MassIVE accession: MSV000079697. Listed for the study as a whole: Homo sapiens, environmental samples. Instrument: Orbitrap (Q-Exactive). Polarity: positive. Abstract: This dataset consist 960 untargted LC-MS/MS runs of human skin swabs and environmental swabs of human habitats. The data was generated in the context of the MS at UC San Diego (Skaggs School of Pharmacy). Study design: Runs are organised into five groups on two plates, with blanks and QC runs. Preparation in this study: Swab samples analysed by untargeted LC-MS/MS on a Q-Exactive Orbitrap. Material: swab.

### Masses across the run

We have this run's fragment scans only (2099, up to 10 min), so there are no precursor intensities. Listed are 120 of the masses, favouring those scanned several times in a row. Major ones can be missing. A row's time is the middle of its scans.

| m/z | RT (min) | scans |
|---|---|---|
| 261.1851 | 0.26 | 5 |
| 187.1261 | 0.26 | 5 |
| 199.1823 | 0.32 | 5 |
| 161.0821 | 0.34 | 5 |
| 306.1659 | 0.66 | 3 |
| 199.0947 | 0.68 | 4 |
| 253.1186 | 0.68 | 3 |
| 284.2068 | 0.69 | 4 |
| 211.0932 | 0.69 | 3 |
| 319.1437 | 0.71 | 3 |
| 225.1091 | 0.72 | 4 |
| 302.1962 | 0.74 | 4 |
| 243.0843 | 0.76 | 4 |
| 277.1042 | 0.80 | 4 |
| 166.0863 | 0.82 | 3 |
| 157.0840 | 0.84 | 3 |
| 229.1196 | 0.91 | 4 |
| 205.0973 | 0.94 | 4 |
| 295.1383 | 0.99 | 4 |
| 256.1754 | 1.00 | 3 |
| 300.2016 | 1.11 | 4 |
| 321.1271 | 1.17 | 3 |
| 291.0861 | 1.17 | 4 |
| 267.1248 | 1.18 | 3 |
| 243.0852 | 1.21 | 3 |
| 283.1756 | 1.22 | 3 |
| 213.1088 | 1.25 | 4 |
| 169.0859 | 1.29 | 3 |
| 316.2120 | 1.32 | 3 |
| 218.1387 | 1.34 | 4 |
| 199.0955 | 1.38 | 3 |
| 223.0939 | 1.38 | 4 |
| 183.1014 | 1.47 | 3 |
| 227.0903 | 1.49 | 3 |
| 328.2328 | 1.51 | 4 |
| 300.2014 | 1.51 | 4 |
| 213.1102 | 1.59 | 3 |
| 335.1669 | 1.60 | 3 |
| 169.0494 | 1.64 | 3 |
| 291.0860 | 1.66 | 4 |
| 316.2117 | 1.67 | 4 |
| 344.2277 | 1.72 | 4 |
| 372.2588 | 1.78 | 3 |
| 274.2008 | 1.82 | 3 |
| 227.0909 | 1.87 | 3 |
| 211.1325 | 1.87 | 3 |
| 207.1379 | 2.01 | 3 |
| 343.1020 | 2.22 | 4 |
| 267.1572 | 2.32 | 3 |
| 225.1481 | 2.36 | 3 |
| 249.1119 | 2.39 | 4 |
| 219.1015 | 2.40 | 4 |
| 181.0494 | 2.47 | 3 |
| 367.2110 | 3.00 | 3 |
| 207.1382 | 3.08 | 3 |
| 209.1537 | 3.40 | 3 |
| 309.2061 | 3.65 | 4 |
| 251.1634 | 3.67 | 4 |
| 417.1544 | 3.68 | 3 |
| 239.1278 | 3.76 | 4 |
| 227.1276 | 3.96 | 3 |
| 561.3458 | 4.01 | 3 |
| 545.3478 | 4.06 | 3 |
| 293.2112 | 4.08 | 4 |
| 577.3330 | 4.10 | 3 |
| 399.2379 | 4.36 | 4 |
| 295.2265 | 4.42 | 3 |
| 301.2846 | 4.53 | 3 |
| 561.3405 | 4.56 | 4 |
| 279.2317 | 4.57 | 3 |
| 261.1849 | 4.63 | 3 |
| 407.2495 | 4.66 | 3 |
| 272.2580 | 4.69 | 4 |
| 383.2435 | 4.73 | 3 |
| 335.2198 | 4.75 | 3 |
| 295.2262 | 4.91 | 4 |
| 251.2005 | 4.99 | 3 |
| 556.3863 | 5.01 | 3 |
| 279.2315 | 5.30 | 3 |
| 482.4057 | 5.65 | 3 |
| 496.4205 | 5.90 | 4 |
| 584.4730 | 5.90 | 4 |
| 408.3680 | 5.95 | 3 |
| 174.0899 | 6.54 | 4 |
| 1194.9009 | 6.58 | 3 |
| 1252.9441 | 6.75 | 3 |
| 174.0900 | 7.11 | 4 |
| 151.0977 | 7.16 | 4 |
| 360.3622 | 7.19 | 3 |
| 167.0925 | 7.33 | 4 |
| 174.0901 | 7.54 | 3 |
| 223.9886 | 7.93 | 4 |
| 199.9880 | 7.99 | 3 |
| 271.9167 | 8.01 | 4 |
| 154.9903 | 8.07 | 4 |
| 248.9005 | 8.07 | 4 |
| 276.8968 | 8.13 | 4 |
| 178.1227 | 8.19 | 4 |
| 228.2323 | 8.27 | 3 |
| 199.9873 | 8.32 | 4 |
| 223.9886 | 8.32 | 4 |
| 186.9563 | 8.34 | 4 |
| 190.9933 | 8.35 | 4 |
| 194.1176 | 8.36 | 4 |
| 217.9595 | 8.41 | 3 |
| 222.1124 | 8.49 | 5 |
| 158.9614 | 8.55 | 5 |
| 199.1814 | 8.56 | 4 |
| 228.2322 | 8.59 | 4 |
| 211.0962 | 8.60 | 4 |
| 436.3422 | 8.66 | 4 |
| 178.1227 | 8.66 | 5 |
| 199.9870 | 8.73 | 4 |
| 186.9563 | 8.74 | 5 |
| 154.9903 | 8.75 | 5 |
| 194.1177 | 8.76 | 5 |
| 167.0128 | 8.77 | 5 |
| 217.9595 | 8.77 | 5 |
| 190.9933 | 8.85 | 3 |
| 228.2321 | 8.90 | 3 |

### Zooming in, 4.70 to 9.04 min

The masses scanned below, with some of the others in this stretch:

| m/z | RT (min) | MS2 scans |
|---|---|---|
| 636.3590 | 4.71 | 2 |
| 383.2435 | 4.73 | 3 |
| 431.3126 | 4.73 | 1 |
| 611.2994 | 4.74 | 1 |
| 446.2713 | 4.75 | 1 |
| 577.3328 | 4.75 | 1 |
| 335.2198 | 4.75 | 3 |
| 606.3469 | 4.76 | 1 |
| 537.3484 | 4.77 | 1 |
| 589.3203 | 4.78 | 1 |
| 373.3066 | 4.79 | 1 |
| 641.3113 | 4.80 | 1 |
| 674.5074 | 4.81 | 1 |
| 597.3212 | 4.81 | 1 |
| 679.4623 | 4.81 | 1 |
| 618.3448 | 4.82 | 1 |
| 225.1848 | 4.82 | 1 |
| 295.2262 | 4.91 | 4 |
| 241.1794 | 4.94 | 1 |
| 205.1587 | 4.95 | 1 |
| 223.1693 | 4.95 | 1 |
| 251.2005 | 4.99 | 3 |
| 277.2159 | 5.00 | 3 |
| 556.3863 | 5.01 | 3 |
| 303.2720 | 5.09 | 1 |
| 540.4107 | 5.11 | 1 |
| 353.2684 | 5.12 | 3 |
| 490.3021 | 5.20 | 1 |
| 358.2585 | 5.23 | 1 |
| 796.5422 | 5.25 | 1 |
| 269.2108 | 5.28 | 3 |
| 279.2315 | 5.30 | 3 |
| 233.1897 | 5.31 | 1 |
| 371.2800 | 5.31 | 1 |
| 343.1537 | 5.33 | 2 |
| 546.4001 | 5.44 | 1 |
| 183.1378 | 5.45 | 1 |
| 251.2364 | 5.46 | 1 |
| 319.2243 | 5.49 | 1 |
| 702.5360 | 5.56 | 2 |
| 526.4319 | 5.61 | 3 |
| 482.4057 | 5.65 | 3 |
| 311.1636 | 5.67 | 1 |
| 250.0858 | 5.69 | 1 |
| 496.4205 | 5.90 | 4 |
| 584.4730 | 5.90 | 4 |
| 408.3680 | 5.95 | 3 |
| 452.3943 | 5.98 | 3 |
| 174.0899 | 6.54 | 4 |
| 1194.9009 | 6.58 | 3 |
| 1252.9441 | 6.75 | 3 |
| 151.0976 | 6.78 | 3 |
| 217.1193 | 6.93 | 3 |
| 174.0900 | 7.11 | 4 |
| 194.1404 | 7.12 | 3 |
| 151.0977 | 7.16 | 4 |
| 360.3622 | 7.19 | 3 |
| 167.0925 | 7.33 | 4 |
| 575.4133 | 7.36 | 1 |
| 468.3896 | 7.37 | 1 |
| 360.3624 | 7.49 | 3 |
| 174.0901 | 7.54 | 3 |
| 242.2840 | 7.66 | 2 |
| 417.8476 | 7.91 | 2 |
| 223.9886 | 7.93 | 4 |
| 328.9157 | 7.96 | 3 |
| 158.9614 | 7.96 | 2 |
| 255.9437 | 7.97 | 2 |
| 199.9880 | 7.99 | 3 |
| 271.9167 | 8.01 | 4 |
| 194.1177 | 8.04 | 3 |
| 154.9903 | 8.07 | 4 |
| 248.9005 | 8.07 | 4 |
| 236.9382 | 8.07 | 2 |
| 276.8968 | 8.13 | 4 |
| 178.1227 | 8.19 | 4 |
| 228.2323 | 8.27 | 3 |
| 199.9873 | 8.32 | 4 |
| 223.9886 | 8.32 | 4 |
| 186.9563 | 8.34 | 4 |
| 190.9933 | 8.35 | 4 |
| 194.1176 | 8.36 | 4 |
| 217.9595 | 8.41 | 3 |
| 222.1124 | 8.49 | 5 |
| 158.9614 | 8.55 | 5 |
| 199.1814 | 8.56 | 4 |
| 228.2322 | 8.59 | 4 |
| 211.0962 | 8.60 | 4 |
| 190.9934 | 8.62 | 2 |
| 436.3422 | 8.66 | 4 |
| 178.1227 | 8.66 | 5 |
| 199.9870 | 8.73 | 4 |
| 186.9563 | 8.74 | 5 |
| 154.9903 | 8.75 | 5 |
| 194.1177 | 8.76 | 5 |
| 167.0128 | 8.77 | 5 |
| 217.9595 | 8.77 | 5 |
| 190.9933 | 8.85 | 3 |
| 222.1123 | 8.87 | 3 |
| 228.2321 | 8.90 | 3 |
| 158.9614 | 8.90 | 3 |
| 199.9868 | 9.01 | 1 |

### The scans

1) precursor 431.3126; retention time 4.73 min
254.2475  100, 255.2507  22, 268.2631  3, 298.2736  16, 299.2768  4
Ion formula probably C22H43N2O6+. A better scan would help confirm this. Confidence 0.73.
Peak assignments:
  298.2736 C18H36NO2+
  254.2475 C16H32NO+
Candidates for C22H42N2O6 [M+H]+, with the chance of each:
  CCCCCCCCCCCCCC(=O)N(CCO)CCN(CC(=O)O)CC(=O)O, p=29%
  not listed, p=71%

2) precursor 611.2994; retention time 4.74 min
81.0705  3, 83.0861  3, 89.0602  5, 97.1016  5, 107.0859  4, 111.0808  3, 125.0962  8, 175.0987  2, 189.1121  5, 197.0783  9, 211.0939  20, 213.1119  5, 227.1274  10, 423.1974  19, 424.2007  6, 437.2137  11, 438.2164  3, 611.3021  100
Ion formula probably C29H48NaO12+.
Peak assignments:
  611.3021 C29H48NaO12+ (precursor)
  437.2137 C21H34NaO8+
  423.1974 C20H32NaO8+
  227.1274 C12H19O4+
  213.1119 C11H17O4+
  211.0939 C9H16NaO4+
  197.0783 C8H14NaO4+
  189.1121 C9H17O4+
  125.0962 C8H13O+
  111.0808 C7H11O+
  107.0859 C8H11+
  97.1016 C7H13+
  89.0602 C4H9O2+
  83.0861 C6H11+
  81.0705 C6H9+

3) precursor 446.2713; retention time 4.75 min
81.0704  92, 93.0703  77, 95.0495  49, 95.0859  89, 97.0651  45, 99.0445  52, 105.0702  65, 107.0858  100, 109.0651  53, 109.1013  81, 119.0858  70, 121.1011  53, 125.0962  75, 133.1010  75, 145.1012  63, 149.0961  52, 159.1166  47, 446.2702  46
Likely formula C22H36O8 ([M+NH4]+, ion C22H40NO8+). Confidence 0.74.
Peak assignments:
  446.2702 C22H40NO8+ (precursor)
  159.1166 C12H15+
  149.0961 C10H13O+
  145.1012 C11H13+
  133.1010 C10H13+
  125.0962 C8H13O+
  121.1011 C9H13+
  119.0858 C9H11+
  109.1013 C8H13+
  109.0651 C7H9O+
  107.0858 C8H11+
  105.0702 C8H9+
  99.0445 C5H7O2+
  97.0651 C6H9O+
  95.0859 C7H11+
  95.0495 C6H7O+
  93.0703 C7H9+
  81.0704 C6H9+

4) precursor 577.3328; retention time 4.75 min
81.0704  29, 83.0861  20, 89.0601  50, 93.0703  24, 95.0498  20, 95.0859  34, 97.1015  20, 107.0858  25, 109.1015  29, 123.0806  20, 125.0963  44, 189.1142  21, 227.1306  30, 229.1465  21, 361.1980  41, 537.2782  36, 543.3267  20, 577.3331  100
Ion formula probably C30H50NaO9+. This ion alone may not settle the call. Confidence 0.60.
Peak assignments:
  577.3331 C30H50NaO9+ (precursor)
  361.1980 C19H30NaO5+
  125.0963 C8H13O+
  123.0806 C8H11O+
  109.1015 C8H13+
  107.0858 C8H11+
  97.1015 C7H13+
  95.0859 C7H11+
  95.0498 C6H7O+
  93.0703 C7H9+
  89.0601 C4H9O2+
  83.0861 C6H11+
  81.0704 C6H9+

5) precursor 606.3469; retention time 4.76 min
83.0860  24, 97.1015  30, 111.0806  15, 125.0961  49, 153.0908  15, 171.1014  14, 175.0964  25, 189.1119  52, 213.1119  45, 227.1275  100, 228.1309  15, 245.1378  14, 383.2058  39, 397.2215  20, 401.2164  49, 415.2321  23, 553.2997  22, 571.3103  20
Ion formula probably C29H52NO12+.
Peak assignments:
  571.3103 C29H47O11+ loss of H2O + NH3
  553.2997 C29H45O10+ loss of 2 H2O + NH3
  415.2321 C21H35O8+
  401.2164 C20H33O8+
  397.2215 C21H33O7+
  383.2058 C20H31O7+
  245.1378 C12H21O5+
  227.1275 C12H19O4+
  213.1119 C11H17O4+
  189.1119 C9H17O4+
  175.0964 C8H15O4+
  171.1014 C9H15O3+
  153.0908 C9H13O2+
  125.0961 C8H13O+
  111.0806 C7H11O+
  97.1015 C7H13+
  83.0860 C6H11+

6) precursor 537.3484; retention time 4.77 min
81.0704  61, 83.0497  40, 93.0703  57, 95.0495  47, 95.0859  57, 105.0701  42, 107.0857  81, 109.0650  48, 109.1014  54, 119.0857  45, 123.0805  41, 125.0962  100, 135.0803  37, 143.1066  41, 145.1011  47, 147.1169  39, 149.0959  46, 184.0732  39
Low-mass fragments fit 147.1169 C11H15+, 145.1011 C11H13+, 119.0857 C9H11+, 109.1014 C8H13+, 109.0650 C7H9O+, 107.0857 C8H11+, 105.0701 C8H9+, 95.0859 C7H11+, 95.0495 C6H7O+, 93.0703 C7H9+, 83.0497 C5H7O+, 81.0704 C6H9+.

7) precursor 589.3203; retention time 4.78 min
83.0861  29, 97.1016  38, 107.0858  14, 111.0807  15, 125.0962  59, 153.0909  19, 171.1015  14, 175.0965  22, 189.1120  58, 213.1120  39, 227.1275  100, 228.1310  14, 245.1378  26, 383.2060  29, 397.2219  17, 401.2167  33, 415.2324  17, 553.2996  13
Ion formula probably C29H49O12+.
Peak assignments:
  553.2996 C29H45O10+ loss of 2 H2O
  415.2324 C21H35O8+
  401.2167 C20H33O8+
  397.2219 C21H33O7+
  383.2060 C20H31O7+
  245.1378 C12H21O5+
  227.1275 C12H19O4+
  213.1120 C11H17O4+
  189.1120 C9H17O4+
  175.0965 C8H15O4+
  171.1015 C9H15O3+
  153.0909 C9H13O2+
  125.0962 C8H13O+
  111.0807 C7H11O+
  107.0858 C8H11+
  97.1016 C7H13+
  83.0861 C6H11+

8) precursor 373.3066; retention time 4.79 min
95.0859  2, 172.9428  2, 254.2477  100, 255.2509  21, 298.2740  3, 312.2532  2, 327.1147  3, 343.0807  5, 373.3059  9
Likely formula C20H40N2O4 ([M+H]+, ion C20H41N2O4+). Confidence 0.96. Likely class: Carboxylic acids and derivatives.
Peak assignments:
  373.3059 C20H41N2O4+ (precursor)
  254.2477 C16H32NO+
Candidates for C20H40N2O4 [M+H]+, with the chance of each:
  CCCCCCCCCCCCCC(=O)NCCN(CCO)CC(=O)O, p=51%
  not listed, p=49%

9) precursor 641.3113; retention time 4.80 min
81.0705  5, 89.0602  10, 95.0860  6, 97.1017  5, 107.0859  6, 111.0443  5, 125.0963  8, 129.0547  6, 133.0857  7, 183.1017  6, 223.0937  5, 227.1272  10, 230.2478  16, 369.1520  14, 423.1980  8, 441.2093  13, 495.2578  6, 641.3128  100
Likely formula C30H50O13 ([M+Na]+, ion C30H50NaO13+). A better scan would help confirm this. Confidence 0.84.
Peak assignments:
  641.3128 C30H50NaO13+ (precursor)
  495.2578 C24H40NaO9+
  441.2093 C20H34NaO9+
  423.1980 C20H32NaO8+
  369.1520 C16H26NaO8+
  227.1272 C12H19O4+
  223.0937 C10H16NaO4+
  183.1017 C10H15O3+
  133.0857 C6H13O3+
  129.0547 C6H9O3+
  125.0963 C8H13O+
  111.0443 C6H7O2+
  107.0859 C8H11+
  97.1017 C7H13+
  95.0860 C7H11+
  89.0602 C4H9O2+
  81.0705 C6H9+

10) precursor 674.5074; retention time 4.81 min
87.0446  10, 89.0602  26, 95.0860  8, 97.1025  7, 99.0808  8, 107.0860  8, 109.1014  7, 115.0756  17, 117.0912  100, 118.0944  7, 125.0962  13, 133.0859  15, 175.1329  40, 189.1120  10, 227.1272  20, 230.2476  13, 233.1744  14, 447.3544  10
[M+NH4]+ of C33H68O12; best candidate, uncertain: PPG (11), CC(O)COC(C)COC(C)COC(C)COC(C)COC(C)COC(C)COC(C)COC(C)COC(C)COC(C)CO. Confidence 0.50.
Peak assignments:
  233.1744 C12H25O4+
  230.2476 C14H32NO+
  227.1272 C12H19O4+
  189.1120 C9H17O4+
  175.1329 C9H19O3+
  133.0859 C6H13O3+
  125.0962 C8H13O+
  117.0912 C6H13O2+
  115.0756 C6H11O2+
  109.1014 C8H13+
  107.0860 C8H11+
  99.0808 C6H11O+
  95.0860 C7H11+
  89.0602 C4H9O2+
  87.0446 C4H7O2+
Candidates for C33H68O12 [M+NH4]+, with the chance of each:
  PPG (11), CC(O)COC(C)COC(C)COC(C)COC(C)COC(C)COC(C)COC(C)COC(C)COC(C)COC(C)CO, p=50%
  not listed, p=50%

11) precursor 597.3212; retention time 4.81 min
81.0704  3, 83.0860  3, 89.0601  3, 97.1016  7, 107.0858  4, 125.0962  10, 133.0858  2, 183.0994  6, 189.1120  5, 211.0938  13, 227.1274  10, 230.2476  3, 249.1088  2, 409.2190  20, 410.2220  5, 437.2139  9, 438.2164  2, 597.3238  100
Ion formula probably C29H50NaO11+.
Peak assignments:
  597.3238 C29H50NaO11+ (precursor)
  437.2139 C21H34NaO8+
  409.2190 C20H34NaO7+
  249.1088 C12H18NaO4+
  227.1274 C12H19O4+
  211.0938 C9H16NaO4+
  189.1120 C9H17O4+
  183.0994 C8H16NaO3+
  133.0858 C6H13O3+
  125.0962 C8H13O+
  107.0858 C8H11+
  97.1016 C7H13+
  89.0601 C4H9O2+
  83.0860 C6H11+
  81.0704 C6H9+

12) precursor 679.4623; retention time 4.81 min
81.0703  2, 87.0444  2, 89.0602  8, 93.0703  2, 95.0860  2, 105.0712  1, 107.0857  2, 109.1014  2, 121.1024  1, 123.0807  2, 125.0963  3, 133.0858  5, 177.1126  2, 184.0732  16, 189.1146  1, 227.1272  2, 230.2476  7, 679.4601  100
Comes out with scan 10, and together they fit one molecule, C33H68O12, as [M+NH4]+ there and [M+Na]+ here. From this scan alone: Low-mass fragments fit 123.0807 C8H11O+, 109.1014 C8H13+, 107.0857 C8H11+, 95.0860 C7H11+, 93.0703 C7H9+, 89.0602 C4H9O2+, 87.0444 C4H7O2+, 81.0703 C6H9+. Often a marker: 89.0602 (polyethylene glycol unit); isomers are possible.

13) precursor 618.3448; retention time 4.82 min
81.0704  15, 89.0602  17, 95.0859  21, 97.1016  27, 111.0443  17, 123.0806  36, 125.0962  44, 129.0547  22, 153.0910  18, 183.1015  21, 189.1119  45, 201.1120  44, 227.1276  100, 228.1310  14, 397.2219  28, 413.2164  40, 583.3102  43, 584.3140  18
Precursor loses H2O + NH3 to 583.3102. Low-mass fragments fit 111.0443 C6H7O2+, 97.1016 C7H13+, 95.0859 C7H11+, 89.0602 C4H9O2+, 81.0704 C6H9+. Often a marker: 89.0602 (polyethylene glycol unit); isomers are possible. Formula candidates: C30H52NO12+, score 0.09.

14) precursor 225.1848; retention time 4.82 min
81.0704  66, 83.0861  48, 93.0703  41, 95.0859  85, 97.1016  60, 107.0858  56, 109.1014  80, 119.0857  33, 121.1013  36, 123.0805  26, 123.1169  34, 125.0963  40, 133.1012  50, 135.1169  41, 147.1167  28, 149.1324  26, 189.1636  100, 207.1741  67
The ion is C14H25O2+. Confidence 1.00.
Peak assignments:
  207.1741 C14H23O+ loss of H2O
  189.1636 C14H21+ loss of 2 H2O
  149.1324 C11H17+ loss of C3H8O2
  147.1167 C11H15+
  135.1169 C10H15+ loss of C4H10O2
  125.0963 C8H13O+
  123.1169 C9H15+
  123.0805 C8H11O+
  121.1013 C9H13+
  119.0857 C9H11+
  109.1014 C8H13+
  107.0858 C8H11+
  97.1016 C7H13+
  95.0859 C7H11+
  93.0703 C7H9+
  83.0861 C6H11+
  81.0704 C6H9+

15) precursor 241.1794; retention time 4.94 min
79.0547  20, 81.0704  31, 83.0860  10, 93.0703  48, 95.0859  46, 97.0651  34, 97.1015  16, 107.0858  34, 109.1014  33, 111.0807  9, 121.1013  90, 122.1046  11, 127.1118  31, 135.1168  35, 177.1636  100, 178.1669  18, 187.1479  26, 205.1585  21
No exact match. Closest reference: Brassylic acid, O=C(O)CCCCCCCCCCCC(=O)O ([M+H-H2O]+ 227.1642), shifted by +14.0157 (+CH2). Ion formula C14H25O3+. The scaffold is a hypothesis.
Peak assignments:
  205.1585 C14H21O+ loss of 2 H2O
  187.1479 C14H19+ loss of 3 H2O
  177.1636 C13H21+ loss of CH2O2 + H2O
  135.1168 C10H15+
  121.1013 C9H13+
  111.0807 C7H11O+
  109.1014 C8H13+
  107.0858 C8H11+
  97.1015 C7H13+
  97.0651 C6H9O+
  95.0859 C7H11+
  93.0703 C7H9+
  83.0860 C6H11+
  81.0704 C6H9+
  79.0547 C6H7+

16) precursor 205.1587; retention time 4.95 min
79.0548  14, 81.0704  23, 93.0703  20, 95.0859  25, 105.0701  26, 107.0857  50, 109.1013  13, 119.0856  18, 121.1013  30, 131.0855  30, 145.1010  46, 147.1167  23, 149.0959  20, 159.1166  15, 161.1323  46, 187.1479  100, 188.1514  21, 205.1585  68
The ion is C14H21O+. Confidence 1.00.
Peak assignments:
  205.1585 C14H21O+ (precursor)
  187.1479 C14H19+ loss of H2O
  161.1323 C12H17+ loss of C2H4O
  159.1166 C12H15+ loss of C2H6O
  149.0959 C10H13O+ loss of C4H8
  147.1167 C11H15+ loss of C3H6O
  145.1010 C11H13+ loss of C3H8O
  131.0855 C10H11+ loss of C4H10O
  121.1013 C9H13+ loss of C5H8O
  119.0856 C9H11+ loss of C5H10O
  109.1013 C8H13+ loss of C6H8O
  107.0857 C8H11+ loss of C6H10O
  105.0701 C8H9+
  95.0859 C7H11+
  93.0703 C7H9+
  81.0704 C6H9+
  79.0548 C6H7+

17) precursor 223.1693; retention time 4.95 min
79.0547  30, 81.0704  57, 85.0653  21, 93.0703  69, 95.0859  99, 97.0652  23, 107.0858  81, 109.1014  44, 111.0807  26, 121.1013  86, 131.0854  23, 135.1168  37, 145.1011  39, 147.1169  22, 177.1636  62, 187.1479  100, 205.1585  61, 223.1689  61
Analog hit: 5-hydroxyculmorin | CC1(C)C(O)CCC2(C)C3C(O)CC2(C)C(O)C31 | [M+H-H2O]+ | delta -14.0157 | -CH2. That gives C14H23O2+. The scaffold is a hypothesis.
Peak assignments:
  223.1689 C14H23O2+ (precursor)
  205.1585 C14H21O+ loss of H2O
  187.1479 C14H19+ loss of 2 H2O
  177.1636 C13H21+ loss of CH2O2
  147.1169 C11H15+ loss of C3H8O2
  145.1011 C11H13+
  135.1168 C10H15+ loss of C4H8O2
  121.1013 C9H13+
  111.0807 C7H11O+
  109.1014 C8H13+
  107.0858 C8H11+
  97.0652 C6H9O+
  95.0859 C7H11+
  93.0703 C7H9+
  85.0653 C5H9O+
  81.0704 C6H9+
  79.0547 C6H7+

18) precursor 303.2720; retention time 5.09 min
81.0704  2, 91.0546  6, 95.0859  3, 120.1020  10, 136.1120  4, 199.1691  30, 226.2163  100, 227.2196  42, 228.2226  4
Low-mass fragments fit 91.0546 C7H7+.

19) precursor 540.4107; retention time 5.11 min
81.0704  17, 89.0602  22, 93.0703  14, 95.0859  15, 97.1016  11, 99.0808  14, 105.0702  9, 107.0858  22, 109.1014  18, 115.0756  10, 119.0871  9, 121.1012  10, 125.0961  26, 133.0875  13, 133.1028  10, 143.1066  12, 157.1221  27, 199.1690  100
The ion is C27H58NO9+. This ion alone may not settle the call. Confidence 0.96.
Peak assignments:
  199.1690 C12H23O2+
  157.1221 C9H17O2+
  143.1066 C8H15O2+
  125.0961 C8H13O+
  121.1012 C9H13+
  115.0756 C6H11O2+
  109.1014 C8H13+
  107.0858 C8H11+
  105.0702 C8H9+
  99.0808 C6H11O+
  97.1016 C7H13+
  95.0859 C7H11+
  93.0703 C7H9+
  89.0602 C4H9O2+
  81.0704 C6H9+

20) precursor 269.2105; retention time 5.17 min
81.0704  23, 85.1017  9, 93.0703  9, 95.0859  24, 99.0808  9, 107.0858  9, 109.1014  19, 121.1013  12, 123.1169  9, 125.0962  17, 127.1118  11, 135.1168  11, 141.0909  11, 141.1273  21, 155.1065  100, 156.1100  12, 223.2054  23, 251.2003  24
The ion is C16H29O3+. Confidence 0.99.
Peak assignments:
  251.2003 C16H27O2+ loss of H2O
  223.2054 C15H27O+ loss of CH2O2
  155.1065 C9H15O2+
  141.1273 C9H17O+
  141.0909 C8H13O2+
  135.1168 C10H15+
  127.1118 C8H15O+
  125.0962 C8H13O+
  123.1169 C9H15+
  121.1013 C9H13+
  109.1014 C8H13+
  107.0858 C8H11+
  99.0808 C6H11O+
  95.0859 C7H11+
  93.0703 C7H9+
  85.1017 C6H13+
  81.0704 C6H9+

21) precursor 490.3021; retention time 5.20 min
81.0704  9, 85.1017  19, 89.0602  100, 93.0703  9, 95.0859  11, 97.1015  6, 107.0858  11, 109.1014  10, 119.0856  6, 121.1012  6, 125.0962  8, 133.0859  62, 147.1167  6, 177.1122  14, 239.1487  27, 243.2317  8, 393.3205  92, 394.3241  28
Likely formula C21H44O9S ([M+NH4]+, ion C21H48NO9S+). Confidence 0.92. Likely class: Organic sulfuric acids and derivatives.
Peak assignments:
  393.3205 C21H45O6+ loss of H3NO3S
  243.2317 C15H31O2+
  239.1487 C10H23O6+
  177.1122 C8H17O4+
  147.1167 C11H15+
  133.0859 C6H13O3+
  125.0962 C8H13O+
  121.1012 C9H13+
  119.0856 C9H11+
  109.1014 C8H13+
  107.0858 C8H11+
  97.1015 C7H13+
  95.0859 C7H11+
  93.0703 C7H9+
  89.0602 C4H9O2+
  85.1017 C6H13+
  81.0704 C6H9+
Candidates for C21H44O9S [M+NH4]+, with the chance of each:
  CCCCCCCCCCCOCCOCCOCCOCCOCCOS(=O)(=O)O (in silico), p=19%
  not listed, p=81%

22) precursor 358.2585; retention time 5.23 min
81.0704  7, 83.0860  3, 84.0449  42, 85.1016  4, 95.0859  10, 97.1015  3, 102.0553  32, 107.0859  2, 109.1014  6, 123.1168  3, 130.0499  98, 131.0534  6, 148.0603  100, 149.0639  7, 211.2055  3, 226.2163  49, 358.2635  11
[M+H]+ of C19H35NO5; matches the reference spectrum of CCCCCCCCCCCCCC(=O)NC(CCC(=O)O)C(=O)O. The spectrum does not place double bonds or branches.
Peak assignments:
  211.2055 C14H27O+
  148.0603 C5H10NO4+
  130.0499 C5H8NO3+
  123.1168 C9H15+
  109.1014 C8H13+
  102.0553 C4H8NO2+
  97.1015 C7H13+
  95.0859 C7H11+
  85.1016 C6H13+
  84.0449 C4H6NO+
  83.0860 C6H11+
  81.0704 C6H9+

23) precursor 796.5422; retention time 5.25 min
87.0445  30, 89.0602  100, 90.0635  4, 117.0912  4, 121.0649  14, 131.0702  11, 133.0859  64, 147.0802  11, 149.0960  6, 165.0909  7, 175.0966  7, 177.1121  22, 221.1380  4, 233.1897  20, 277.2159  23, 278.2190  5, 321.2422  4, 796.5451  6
Likely formula C40H74O14 ([M+NH4]+, ion C40H78NO14+). Confidence 0.96. Likely class: Benzene and substituted derivatives.
Peak assignments:
  796.5451 C40H78NO14+ (precursor)
  321.2422 C20H33O3+
  277.2159 C18H29O2+
  233.1897 C16H25O+
  221.1380 C10H21O5+
  177.1121 C8H17O4+
  175.0966 C8H15O4+
  165.0909 C10H13O2+
  149.0960 C10H13O+
  147.0802 C10H11O+
  133.0859 C6H13O3+
  131.0702 C6H11O3+
  121.0649 C8H9O+
  117.0912 C6H13O2+
  89.0602 C4H9O2+
  87.0445 C4H7O2+
Candidates for C40H74O14 [M+NH4]+, with the chance of each:
  Triton X-100.13, CC(C)(C)CC(C)(C)c1ccc(OCCOCCOCCOCCOCCOCCOCCOCCOCCOCCOCCOCCOCCO)cc1, p=48%
  CCCCCCCCc1ccc(OCCOCCOCCOCCOCCOCCOCCOCCOCCOCCOCCOCCOCCO)cc1, p=15%
  not listed, p=37%

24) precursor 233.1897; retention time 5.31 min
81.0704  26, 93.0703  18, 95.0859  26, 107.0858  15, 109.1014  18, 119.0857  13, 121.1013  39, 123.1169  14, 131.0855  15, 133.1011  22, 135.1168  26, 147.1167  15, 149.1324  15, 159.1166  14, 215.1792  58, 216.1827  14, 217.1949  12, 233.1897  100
The ion is C16H25O+. Confidence 1.00.
Peak assignments:
  233.1897 C16H25O+ (precursor)
  215.1792 C16H23+ loss of H2O
  159.1166 C12H15+ loss of C4H10O
  149.1324 C11H17+ loss of C5H8O
  147.1167 C11H15+ loss of C5H10O
  135.1168 C10H15+ loss of C6H10O
  133.1011 C10H13+
  131.0855 C10H11+
  123.1169 C9H15+
  121.1013 C9H13+
  119.0857 C9H11+
  109.1014 C8H13+
  107.0858 C8H11+
  95.0859 C7H11+
  93.0703 C7H9+
  81.0704 C6H9+

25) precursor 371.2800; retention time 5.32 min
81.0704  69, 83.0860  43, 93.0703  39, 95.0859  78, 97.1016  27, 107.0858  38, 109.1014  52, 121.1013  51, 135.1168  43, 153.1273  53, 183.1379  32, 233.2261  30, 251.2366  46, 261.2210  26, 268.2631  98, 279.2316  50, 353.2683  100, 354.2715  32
Probably MG 18:2;O, C21H38O5, as [M+H]+. Confidence 0.76.
Peak assignments:
  353.2683 C21H37O4+ loss of H2O
  279.2316 C18H31O2+ loss of C3H8O3
  261.2210 C18H29O+
  251.2366 C17H31O+
  233.2261 C17H29+
  183.1379 C11H19O2+
  153.1273 C10H17O+
  135.1168 C10H15+
  121.1013 C9H13+
  109.1014 C8H13+
  107.0858 C8H11+
  97.1016 C7H13+
  95.0859 C7H11+
  93.0703 C7H9+
  83.0860 C6H11+
  81.0704 C6H9+

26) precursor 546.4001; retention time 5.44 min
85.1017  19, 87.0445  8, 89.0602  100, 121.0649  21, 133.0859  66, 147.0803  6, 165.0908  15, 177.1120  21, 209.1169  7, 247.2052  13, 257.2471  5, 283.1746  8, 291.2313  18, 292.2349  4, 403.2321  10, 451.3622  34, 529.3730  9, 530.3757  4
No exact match. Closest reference: Nonoxynol-9, CCCCCCCCCc1ccc(OCCOCCOCCOCCOCCOCCOCCOCCOCCO)cc1 ([M+NH4]+ 634.4525), shifted by -88.0524 (-C4H8O2). That gives C29H52O8 ([M+NH4]+). The scaffold is a hypothesis.
Peak assignments:
  529.3730 C29H53O8+ loss of NH3
  403.2321 C20H35O8+
  291.2313 C19H31O2+
  247.2052 C17H27O+
  209.1169 C12H17O3+
  165.0908 C10H13O2+
  147.0803 C10H11O+
  121.0649 C8H9O+
  87.0445 C4H7O2+
  85.1017 C6H13+

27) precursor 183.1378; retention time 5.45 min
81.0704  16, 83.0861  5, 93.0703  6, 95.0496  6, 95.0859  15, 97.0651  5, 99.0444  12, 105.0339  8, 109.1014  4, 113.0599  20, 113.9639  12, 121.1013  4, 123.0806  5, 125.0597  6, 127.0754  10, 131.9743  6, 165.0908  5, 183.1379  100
Likely formula C11H18O2 ([M+H]+, ion C11H19O2+). Confidence 0.89.
Peak assignments:
  183.1379 C11H19O2+ (precursor)
  127.0754 C7H11O2+ loss of C4H8
  125.0597 C7H9O2+ loss of C4H10
  123.0806 C8H11O+ loss of C3H8O
  121.1013 C9H13+ loss of C2H6O2
  113.0599 C6H9O2+ loss of C5H10
  109.1014 C8H13+ loss of C3H6O2
  99.0444 C5H7O2+ loss of C6H12
  97.0651 C6H9O+ loss of C5H10O
  95.0859 C7H11+ loss of C4H8O2
  95.0496 C6H7O+ loss of C5H12O
  93.0703 C7H9+ loss of C4H10O2
  83.0861 C6H11+
  81.0704 C6H9+

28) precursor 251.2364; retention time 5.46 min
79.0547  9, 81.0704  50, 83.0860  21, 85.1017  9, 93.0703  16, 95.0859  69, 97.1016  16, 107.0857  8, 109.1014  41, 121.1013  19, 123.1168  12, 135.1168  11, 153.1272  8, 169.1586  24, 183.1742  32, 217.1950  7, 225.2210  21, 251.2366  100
The ion is C17H31O+. Confidence 0.99.
Peak assignments:
  251.2366 C17H31O+ (precursor)
  225.2210 C15H29O+ loss of C2H2
  217.1950 C16H25+
  183.1742 C12H23O+ loss of C5H8
  169.1586 C11H21O+ loss of C6H10
  153.1272 C10H17O+ loss of C7H14
  135.1168 C10H15+
  123.1168 C9H15+
  121.1013 C9H13+
  109.1014 C8H13+
  107.0857 C8H11+
  97.1016 C7H13+
  95.0859 C7H11+
  93.0703 C7H9+
  85.1017 C6H13+
  83.0860 C6H11+
  81.0704 C6H9+
  79.0547 C6H7+

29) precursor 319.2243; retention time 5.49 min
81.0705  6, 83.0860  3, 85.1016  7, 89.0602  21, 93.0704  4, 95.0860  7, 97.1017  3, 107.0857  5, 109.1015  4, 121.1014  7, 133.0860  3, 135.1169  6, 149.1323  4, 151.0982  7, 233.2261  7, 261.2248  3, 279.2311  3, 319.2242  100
The ion is C18H32NaO3+. This ion alone may not settle the call. Confidence 0.98.
Peak assignments:
  319.2242 C18H32NaO3+ (precursor)
  233.2261 C17H29+ loss of CH3NaO3
  149.1323 C11H17+
  135.1169 C10H15+
  121.1014 C9H13+
  109.1015 C8H13+
  107.0857 C8H11+
  97.1017 C7H13+
  95.0860 C7H11+
  93.0704 C7H9+
  85.1016 C6H13+
  83.0860 C6H11+
  81.0705 C6H9+

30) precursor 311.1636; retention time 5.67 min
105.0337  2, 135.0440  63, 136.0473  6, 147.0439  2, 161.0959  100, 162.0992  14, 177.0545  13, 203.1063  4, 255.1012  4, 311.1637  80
Putatively Avobenzone (C20H22O3, [M+H]+): COc1ccc(C(=O)CC(=O)c2ccc(C(C)(C)C)cc2)cc1.
Peak assignments:
  311.1637 C20H23O3+ (precursor)
  255.1012 C16H15O3+ from *c1ccc(C(=O)CC(=O)c2ccc(OC)cc2)cc1
  203.1063 C13H15O2+ from *C(=O)CC(=O)c1ccc(C(C)(C)C)cc1
  177.0545 C10H9O3+ from *C(=O)CC(=O)c1ccc(OC)cc1
  161.0959 C11H13O+ from *C(=O)c1ccc(C(C)(C)C)cc1
  147.0439 C9H7O2+
  135.0440 C8H7O2+ methylenedioxybenzyl or methoxybenzoyl
  105.0337 C7H5O+ benzoyl

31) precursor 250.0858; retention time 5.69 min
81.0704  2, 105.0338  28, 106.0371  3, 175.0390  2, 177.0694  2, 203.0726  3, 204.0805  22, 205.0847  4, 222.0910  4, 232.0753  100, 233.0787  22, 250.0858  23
[M+H]+ of C16H11NO2; best candidate, uncertain: 2-Cyano-3,3-diphenylacrylic acid, N#CC(C(=O)O)=C(c1ccccc1)c1ccccc1. Confidence 0.66.
Peak assignments:
  250.0858 C16H12NO2+ (precursor)
  232.0753 C16H10NO+ loss of H2O
  222.0910 C15H12NO+ loss of CO
  204.0805 C15H10N+ loss of CH2O2
  105.0338 C7H5O+
Candidates for C16H11NO2 [M+H]+, with the chance of each:
  2-Cyano-3,3-diphenylacrylic acid, N#CC(C(=O)O)=C(c1ccccc1)c1ccccc1, p=66%
  not listed, p=34%

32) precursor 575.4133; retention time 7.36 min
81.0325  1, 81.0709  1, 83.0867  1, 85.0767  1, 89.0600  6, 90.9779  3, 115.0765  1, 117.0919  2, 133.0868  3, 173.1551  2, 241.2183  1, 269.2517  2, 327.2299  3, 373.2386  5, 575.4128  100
Low-mass fragments fit 133.0868 C6H13O3+, 117.0919 C6H13O2+, 89.0600 C4H9O2+, 85.0767 C4H9N2+. Often a marker: 133.0868 (polyethylene glycol unit), 89.0600 (polyethylene glycol unit); isomers are possible.

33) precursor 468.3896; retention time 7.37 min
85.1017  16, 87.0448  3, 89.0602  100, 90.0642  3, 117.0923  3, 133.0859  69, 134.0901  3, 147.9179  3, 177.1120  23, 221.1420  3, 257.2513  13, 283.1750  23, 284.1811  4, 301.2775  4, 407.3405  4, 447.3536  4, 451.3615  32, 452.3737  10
Likely formula C24H50O7 ([M+NH4]+, ion C24H54NO7+). Confidence 0.81. Likely class: Organooxygen compounds.
Peak assignments:
  451.3615 C24H51O7+ loss of NH3
  283.1750 C12H27O7+
  85.1017 C6H13+
Candidates for C24H50O7 [M+NH4]+, with the chance of each:
  Hexaethylene glycol monododecyl ether, CCCCCCCCCCCCOCCOCCOCCOCCOCCOCCO, p=38%
  CCCCCCCCCCC(C)OCCOCCOCCOCCOCCOCCO (in silico), p=5%
  not listed, p=57%

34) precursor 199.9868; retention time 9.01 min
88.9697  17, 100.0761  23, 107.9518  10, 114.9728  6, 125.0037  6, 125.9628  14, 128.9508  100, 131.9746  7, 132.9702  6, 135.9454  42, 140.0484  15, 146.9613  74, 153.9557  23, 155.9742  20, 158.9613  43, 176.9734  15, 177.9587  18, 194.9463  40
Likely inorganic or metal-containing ion. Confidence 0.80.

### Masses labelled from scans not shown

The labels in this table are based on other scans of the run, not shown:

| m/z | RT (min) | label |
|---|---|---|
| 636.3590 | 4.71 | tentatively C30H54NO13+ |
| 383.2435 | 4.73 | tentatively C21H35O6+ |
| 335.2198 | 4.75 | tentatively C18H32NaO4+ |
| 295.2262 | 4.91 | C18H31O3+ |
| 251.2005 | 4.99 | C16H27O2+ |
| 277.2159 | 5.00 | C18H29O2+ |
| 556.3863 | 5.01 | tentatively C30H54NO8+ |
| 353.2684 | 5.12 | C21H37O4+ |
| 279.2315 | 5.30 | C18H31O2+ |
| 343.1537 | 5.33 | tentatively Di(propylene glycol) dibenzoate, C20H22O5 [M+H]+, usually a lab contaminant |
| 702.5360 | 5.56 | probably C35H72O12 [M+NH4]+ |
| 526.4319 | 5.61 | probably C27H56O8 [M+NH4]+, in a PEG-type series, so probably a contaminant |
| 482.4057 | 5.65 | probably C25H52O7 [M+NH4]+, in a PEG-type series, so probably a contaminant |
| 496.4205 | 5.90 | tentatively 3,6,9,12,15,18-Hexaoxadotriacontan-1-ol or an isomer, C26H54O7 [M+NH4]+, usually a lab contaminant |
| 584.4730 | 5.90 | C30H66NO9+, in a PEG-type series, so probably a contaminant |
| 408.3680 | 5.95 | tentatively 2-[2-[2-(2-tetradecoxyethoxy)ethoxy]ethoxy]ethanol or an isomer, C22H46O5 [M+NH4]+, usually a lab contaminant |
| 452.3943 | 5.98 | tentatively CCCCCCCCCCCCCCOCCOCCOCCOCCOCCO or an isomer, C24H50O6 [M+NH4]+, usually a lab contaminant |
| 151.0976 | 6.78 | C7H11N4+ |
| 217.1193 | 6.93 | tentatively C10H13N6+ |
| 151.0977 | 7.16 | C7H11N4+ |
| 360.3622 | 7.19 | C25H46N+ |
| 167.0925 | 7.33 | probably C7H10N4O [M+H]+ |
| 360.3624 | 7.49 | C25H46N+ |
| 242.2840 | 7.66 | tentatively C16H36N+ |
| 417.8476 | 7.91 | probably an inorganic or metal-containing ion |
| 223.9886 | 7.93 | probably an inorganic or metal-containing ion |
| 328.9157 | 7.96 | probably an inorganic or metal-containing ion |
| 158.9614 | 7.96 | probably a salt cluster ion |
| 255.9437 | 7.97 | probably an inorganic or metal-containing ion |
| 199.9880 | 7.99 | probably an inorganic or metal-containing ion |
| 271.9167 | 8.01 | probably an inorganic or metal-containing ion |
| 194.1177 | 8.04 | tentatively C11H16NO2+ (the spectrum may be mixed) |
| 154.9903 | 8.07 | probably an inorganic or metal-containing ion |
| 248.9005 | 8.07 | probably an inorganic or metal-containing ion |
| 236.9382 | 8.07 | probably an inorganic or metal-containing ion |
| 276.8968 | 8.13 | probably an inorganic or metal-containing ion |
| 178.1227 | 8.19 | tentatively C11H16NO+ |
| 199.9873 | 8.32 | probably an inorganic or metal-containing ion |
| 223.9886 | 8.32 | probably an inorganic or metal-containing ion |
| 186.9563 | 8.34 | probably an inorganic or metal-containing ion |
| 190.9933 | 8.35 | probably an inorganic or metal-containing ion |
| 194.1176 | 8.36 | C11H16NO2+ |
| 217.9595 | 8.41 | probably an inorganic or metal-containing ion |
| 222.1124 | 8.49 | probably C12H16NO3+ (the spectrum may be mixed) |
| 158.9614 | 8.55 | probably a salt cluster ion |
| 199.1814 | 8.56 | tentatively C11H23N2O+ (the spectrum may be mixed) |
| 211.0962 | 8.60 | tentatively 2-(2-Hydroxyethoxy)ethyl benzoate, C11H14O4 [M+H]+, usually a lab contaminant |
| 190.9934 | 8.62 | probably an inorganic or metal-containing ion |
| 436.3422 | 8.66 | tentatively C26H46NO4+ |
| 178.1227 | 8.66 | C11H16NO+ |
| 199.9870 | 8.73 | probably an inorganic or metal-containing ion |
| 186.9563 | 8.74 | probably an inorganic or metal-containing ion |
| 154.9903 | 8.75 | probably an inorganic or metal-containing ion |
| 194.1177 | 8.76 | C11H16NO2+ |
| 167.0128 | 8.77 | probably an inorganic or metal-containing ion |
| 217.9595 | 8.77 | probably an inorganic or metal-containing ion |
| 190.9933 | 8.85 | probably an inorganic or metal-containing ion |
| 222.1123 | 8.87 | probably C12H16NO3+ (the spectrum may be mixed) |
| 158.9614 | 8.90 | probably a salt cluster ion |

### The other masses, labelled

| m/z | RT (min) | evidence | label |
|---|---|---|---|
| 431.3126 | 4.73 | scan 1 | tentatively C22H43N2O6+ |
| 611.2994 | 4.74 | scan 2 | tentatively C29H48NaO12+ |
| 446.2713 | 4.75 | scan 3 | probably C22H36O8 [M+NH4]+ |
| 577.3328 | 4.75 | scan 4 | tentatively C30H50NaO9+ |
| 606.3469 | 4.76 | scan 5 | tentatively C29H52NO12+ |
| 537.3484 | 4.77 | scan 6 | no label |
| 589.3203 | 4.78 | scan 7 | tentatively C29H49O12+ |
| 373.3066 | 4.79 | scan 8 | probably C20H40N2O4 [M+H]+ |
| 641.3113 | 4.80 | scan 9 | probably C30H50O13 [M+Na]+ |
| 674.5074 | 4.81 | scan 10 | tentatively PPG (11), C33H68O12 [M+NH4]+, usually a lab contaminant |
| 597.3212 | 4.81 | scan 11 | tentatively C29H50NaO11+ |
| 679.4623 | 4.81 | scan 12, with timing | probably [M+Na]+ of the molecule that gives 674.5074 (tentatively PPG (11)), usually a lab contaminant |
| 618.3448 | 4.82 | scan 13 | no label |
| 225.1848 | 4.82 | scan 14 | C14H25O2+ |
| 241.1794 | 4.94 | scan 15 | C14H25O3+ |
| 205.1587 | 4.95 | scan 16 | C14H21O+ |
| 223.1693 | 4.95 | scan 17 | C14H23O2+ |
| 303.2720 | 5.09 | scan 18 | no label |
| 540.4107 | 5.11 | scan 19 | probably C27H58NO9+ |
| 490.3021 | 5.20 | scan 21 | probably C21H44O9S [M+NH4]+ |
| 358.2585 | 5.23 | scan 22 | putatively CCCCCCCCCCCCCC(=O)NC(CCC(=O)O)C(=O)O or an isomer, C19H35NO5 [M+H]+ |
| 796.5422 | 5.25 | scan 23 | probably C40H74O14 [M+NH4]+ |
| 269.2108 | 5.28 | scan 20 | C16H29O3+ |
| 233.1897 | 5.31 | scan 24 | C16H25O+ |
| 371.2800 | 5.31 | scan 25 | likely MG 18:2;O, C21H38O5 [M+H]+ |
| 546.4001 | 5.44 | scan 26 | probably C29H52O8 [M+NH4]+, in a PEG-type series, so probably a contaminant |
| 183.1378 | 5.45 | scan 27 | probably C11H18O2 [M+H]+ |
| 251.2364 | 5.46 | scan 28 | C17H31O+ |
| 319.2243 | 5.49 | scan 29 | probably C18H32NaO3+ |
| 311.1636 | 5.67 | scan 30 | putatively Avobenzone, C20H22O3 [M+H]+ |
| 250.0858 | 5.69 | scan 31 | tentatively 2-Cyano-3,3-diphenylacrylic acid, C16H11NO2 [M+H]+ |
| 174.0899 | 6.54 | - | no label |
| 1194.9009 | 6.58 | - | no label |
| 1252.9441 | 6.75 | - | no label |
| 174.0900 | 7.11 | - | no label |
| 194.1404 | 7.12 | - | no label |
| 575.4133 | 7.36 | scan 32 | no label |
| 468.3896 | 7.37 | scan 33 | probably C24H50O7 [M+NH4]+ |
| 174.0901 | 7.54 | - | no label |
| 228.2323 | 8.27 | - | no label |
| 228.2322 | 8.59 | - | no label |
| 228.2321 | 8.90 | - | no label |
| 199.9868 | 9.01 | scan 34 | probably an inorganic or metal-containing ion |

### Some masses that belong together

- At 4.81 min, 2 masses probably come from one molecule, tentatively PPG (11) (C33H68O12), usually a lab contaminant: 674.5074 [M+NH4]+ and 679.4623 [M+Na]+.